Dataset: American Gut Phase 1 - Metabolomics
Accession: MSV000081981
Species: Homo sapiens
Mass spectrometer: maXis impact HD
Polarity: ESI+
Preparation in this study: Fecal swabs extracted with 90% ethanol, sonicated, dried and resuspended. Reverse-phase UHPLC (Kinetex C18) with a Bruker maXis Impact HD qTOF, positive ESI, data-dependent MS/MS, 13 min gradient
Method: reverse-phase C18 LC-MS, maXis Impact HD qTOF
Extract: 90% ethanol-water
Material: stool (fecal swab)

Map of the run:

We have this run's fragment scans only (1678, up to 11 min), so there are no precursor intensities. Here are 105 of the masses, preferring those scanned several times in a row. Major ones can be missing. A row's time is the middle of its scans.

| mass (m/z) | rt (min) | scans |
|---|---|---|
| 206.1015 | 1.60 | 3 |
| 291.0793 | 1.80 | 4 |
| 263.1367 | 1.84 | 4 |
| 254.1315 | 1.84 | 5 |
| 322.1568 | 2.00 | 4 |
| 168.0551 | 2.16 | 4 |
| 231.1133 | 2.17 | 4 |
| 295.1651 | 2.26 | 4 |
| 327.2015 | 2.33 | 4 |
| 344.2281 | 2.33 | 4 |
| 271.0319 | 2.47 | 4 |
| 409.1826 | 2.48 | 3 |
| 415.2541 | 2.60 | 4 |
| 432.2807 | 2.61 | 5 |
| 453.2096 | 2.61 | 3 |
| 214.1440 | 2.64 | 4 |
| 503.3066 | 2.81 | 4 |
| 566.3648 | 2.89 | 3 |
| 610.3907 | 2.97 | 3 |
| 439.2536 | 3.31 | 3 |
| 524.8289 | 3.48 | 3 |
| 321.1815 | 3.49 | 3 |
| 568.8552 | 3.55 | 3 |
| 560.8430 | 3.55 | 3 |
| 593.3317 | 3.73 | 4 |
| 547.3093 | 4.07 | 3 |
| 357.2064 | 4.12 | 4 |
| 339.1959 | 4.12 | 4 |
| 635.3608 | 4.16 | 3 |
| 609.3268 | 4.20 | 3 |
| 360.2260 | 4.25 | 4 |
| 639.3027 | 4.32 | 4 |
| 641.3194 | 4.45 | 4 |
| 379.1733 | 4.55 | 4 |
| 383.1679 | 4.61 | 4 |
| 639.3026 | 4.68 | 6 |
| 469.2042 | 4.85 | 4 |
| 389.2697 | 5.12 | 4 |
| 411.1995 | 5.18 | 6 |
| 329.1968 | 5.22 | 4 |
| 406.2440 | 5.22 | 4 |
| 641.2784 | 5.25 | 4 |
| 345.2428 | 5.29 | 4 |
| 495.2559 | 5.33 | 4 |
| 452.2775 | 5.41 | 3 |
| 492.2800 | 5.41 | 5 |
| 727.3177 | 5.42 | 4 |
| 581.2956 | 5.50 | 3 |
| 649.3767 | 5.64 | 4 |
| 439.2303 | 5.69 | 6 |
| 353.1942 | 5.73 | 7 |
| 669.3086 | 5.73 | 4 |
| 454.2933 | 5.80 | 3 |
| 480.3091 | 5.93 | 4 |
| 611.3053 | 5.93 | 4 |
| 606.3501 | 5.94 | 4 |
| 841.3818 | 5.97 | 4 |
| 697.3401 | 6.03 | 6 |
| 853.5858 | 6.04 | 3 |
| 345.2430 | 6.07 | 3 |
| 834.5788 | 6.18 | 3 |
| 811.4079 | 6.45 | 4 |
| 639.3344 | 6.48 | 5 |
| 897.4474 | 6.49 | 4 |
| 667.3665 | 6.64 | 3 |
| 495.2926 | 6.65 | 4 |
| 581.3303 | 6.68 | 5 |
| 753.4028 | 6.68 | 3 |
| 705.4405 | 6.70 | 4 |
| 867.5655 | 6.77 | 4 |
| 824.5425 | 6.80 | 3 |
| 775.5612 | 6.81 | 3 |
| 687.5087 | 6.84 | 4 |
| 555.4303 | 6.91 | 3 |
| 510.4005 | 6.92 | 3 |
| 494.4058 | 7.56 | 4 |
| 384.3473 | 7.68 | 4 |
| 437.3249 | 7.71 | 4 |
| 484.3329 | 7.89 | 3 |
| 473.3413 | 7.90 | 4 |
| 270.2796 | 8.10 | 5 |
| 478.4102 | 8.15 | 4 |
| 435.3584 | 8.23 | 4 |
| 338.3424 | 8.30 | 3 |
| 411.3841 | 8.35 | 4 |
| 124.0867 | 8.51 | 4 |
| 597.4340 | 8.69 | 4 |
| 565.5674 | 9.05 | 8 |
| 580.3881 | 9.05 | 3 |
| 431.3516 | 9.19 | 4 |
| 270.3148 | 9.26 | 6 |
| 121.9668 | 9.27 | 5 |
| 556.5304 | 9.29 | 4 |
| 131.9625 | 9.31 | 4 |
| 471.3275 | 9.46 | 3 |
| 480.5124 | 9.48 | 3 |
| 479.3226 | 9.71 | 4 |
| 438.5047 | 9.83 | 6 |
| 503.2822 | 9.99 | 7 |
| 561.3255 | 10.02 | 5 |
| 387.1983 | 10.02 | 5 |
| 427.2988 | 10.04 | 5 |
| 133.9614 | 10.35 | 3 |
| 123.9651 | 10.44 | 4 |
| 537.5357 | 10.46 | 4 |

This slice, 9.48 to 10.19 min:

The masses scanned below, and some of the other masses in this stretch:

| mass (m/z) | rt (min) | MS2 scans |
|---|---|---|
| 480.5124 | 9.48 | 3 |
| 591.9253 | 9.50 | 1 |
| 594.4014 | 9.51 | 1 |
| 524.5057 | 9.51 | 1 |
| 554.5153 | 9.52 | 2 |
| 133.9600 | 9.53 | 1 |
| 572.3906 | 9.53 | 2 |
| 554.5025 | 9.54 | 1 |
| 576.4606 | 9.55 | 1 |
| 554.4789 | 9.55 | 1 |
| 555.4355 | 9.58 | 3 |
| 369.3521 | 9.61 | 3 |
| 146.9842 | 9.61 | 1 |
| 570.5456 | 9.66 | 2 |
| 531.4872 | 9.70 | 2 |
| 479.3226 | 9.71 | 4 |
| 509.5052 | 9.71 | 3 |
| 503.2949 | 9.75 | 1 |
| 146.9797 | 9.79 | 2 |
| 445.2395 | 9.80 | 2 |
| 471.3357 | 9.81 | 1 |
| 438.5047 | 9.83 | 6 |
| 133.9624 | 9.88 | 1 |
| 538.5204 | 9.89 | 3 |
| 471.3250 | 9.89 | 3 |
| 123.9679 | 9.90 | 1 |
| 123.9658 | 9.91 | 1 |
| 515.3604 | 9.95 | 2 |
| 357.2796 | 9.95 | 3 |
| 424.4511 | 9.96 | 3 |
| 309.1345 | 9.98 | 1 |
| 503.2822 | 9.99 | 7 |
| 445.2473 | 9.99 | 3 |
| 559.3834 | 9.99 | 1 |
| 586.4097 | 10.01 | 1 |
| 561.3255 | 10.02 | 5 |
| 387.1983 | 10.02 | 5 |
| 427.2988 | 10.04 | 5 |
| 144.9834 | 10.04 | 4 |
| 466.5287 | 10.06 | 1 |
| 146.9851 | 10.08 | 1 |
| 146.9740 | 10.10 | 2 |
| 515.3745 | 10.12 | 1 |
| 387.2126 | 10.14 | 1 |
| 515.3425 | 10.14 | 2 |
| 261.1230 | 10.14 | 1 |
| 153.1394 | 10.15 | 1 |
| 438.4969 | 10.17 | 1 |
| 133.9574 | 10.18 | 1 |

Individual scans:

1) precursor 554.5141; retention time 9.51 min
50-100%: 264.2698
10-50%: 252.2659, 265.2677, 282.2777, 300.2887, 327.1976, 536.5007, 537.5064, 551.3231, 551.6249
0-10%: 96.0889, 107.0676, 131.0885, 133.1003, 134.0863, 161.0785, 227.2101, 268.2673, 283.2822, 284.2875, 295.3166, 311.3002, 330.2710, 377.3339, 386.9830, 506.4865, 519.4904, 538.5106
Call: Composition C34H68NO4+; not identified further.

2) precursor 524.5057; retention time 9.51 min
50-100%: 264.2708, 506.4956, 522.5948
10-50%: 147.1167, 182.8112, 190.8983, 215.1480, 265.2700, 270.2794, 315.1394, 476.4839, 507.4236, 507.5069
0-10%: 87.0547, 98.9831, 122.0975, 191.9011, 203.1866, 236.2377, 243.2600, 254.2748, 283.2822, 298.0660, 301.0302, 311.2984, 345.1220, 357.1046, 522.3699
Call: Best ion formula, uncertain: C33H66NO3+.

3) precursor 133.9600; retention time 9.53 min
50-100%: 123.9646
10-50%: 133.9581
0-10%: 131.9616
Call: Reads as inorganic or metal-containing ion. A better scan would help confirm this. Estimated probability 0.78.

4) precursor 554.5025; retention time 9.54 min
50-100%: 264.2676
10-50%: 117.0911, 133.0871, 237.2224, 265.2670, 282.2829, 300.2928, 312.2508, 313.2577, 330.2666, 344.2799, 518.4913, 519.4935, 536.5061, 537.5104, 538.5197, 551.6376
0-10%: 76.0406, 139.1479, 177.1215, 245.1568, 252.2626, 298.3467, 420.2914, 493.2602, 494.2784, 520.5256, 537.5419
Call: Small ions: 139.1479 C10H19+, 117.0911 C6H13O2+. Formula: undetermined. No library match.

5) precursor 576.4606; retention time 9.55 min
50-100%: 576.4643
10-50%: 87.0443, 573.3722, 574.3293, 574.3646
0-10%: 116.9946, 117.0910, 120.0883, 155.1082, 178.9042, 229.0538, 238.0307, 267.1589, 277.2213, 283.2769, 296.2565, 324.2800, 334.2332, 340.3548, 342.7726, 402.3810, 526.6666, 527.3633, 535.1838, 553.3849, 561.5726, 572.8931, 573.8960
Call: Small ions: 117.0910 C6H13O2+, 87.0443 C4H7O2+. Formula: undetermined. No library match.

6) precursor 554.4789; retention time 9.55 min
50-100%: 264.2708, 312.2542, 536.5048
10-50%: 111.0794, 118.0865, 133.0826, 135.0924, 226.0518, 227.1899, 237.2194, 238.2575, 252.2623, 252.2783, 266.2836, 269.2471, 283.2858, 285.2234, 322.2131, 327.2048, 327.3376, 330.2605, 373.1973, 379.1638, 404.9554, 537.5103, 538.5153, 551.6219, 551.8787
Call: Best ion formula, uncertain: C33H64NO5+.

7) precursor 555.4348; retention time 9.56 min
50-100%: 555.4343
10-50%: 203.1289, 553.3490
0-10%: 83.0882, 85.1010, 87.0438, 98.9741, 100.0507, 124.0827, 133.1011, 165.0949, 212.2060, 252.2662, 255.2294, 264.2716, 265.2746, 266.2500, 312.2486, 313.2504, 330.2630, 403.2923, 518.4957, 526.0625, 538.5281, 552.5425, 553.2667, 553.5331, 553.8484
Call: Small ions: 87.0438 C4H7O2+, 85.1010 C6H13+. Formula: undetermined. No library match.

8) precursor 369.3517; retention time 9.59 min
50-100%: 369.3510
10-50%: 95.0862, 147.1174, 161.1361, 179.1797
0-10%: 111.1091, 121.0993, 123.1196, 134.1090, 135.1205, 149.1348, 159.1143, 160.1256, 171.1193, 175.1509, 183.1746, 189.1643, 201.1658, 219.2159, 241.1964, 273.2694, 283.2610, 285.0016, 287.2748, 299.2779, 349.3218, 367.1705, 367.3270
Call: [M+H-H2O]+ of C27H46O; a weak lead is Cholesterol, CC(C)CCCC(C)C1CCC2C3CC=C4CC(O)CCC4(C)C3CCC12C or something close to it.

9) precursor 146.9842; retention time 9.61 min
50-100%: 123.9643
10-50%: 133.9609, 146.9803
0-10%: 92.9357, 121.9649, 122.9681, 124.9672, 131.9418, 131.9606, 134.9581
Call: Reads as inorganic or metal-containing ion. Estimated probability 0.80.

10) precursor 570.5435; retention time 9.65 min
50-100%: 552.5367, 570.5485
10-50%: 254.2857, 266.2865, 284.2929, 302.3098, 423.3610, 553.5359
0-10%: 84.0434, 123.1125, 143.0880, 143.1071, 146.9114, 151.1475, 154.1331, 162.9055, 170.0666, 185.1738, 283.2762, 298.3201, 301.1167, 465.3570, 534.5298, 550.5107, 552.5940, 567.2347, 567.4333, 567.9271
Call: Probably Cer 35:0;O3, C35H71NO4, as [M+H]+.

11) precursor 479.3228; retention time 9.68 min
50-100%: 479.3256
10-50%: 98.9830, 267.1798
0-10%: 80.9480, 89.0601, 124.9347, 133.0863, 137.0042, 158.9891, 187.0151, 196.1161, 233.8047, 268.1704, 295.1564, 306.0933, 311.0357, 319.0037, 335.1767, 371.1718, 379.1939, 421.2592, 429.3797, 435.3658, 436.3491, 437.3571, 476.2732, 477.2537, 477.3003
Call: Small ions: 89.0601 C4H9O2+. Possible markers: 89.0601 (polyethylene glycol unit). Formula: undetermined. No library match.

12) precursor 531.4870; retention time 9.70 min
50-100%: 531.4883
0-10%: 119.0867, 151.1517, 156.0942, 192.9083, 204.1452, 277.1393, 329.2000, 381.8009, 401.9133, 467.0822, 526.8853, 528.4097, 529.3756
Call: Composition C32H64N2NaO2+; not identified further. This ion alone may not settle the call.

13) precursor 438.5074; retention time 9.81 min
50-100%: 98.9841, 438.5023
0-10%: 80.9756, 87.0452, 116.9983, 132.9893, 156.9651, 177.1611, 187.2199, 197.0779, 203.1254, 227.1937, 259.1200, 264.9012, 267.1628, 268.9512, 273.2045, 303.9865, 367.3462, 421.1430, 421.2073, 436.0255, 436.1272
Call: Reads as inorganic or metal-containing ion. Estimated probability 0.80.

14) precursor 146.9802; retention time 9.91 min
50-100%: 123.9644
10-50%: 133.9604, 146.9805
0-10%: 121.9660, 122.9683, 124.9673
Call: Reads as inorganic or metal-containing ion. Estimated probability 0.80.

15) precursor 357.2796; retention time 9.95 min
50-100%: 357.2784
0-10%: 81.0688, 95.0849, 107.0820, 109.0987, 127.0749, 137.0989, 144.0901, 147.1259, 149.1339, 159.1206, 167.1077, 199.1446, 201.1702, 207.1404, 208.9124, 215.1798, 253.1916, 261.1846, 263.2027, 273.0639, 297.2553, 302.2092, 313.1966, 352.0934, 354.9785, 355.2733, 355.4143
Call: Composition C24H37O2+; not identified further. A better scan would help confirm this.

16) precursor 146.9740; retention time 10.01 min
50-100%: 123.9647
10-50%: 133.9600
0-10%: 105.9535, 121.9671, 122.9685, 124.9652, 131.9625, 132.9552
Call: Reads as inorganic or metal-containing ion. Estimated probability 0.80.

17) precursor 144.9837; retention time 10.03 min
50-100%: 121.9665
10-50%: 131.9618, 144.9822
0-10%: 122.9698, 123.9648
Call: Best ion formula, uncertain: C5H2N2NaS+. A better scan would help confirm this. Much of the strong signal is not assigned to this ion.

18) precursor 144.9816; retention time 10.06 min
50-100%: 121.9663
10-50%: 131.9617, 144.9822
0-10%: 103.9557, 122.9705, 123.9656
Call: Reads as inorganic or metal-containing ion. Estimated probability 0.80.

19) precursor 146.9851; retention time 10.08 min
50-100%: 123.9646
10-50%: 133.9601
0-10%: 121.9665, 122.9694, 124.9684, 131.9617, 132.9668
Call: Reads as inorganic or metal-containing ion. Estimated probability 0.80.

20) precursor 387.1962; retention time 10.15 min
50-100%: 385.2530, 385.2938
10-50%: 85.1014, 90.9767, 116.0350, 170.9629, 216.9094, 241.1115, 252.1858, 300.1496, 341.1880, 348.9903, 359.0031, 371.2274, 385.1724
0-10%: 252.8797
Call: Small ions: 116.0350 C4H6NO3+, 85.1014 C6H13+. Formula: undetermined. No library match.

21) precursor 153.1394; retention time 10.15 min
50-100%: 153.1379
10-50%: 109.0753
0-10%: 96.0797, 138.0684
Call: Best ion formula, uncertain: C9H17N2+. Estimated probability 0.62.
Assigned peaks:
153.1379 C9H17N2+ (precursor)
109.0753 C6H9N2+ (loss of C3H8)
96.0797 C6H10N+ (loss of C3H7N)

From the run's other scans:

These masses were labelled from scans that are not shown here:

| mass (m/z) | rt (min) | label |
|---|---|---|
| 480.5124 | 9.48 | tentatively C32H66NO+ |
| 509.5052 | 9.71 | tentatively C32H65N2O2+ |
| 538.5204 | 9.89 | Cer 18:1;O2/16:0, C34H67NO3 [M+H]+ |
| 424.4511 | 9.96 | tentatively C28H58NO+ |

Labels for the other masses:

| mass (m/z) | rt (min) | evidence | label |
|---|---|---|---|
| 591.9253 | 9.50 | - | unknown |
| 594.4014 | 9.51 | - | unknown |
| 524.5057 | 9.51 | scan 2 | tentatively C33H66NO3+ |
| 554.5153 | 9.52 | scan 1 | probably C34H68NO4+ |
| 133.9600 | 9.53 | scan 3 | probably an inorganic or metal-containing ion |
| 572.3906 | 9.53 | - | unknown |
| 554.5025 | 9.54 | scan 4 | unknown |
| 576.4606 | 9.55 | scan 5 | unknown |
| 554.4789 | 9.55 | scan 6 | tentatively C33H64NO5+ |
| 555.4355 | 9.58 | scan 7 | unknown |
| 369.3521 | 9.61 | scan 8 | tentatively Cholesterol or an isomer, C27H46O [M+H-H2O]+ |
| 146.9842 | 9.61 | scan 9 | probably an inorganic or metal-containing ion |
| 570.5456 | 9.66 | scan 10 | likely Cer 35:0;O3, C35H71NO4 [M+H]+ |
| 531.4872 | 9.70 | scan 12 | probably C32H64N2NaO2+ |
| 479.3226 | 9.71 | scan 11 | unknown |
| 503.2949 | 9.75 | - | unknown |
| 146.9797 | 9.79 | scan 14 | probably an inorganic or metal-containing ion |
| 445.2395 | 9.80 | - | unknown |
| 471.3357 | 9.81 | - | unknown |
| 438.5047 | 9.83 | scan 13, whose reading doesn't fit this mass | unknown |
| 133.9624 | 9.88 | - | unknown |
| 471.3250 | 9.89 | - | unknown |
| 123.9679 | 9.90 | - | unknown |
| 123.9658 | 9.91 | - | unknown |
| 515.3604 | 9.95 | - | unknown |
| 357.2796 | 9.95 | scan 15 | probably C24H37O2+ |
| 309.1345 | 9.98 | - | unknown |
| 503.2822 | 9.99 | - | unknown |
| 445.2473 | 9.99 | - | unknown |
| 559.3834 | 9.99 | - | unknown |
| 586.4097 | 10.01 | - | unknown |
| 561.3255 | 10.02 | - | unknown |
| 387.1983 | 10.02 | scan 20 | unknown |
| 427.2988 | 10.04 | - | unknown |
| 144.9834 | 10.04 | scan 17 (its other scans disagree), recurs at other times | tentatively C5H2N2NaS+ (the spectrum may be mixed) (perhaps background, or a peak's tail) |
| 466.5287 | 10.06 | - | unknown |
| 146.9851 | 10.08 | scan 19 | probably an inorganic or metal-containing ion |
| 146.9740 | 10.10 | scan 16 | probably an inorganic or metal-containing ion |
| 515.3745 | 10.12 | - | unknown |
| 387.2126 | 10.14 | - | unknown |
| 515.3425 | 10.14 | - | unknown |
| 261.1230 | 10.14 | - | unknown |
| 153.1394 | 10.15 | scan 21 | tentatively C9H17N2+ |
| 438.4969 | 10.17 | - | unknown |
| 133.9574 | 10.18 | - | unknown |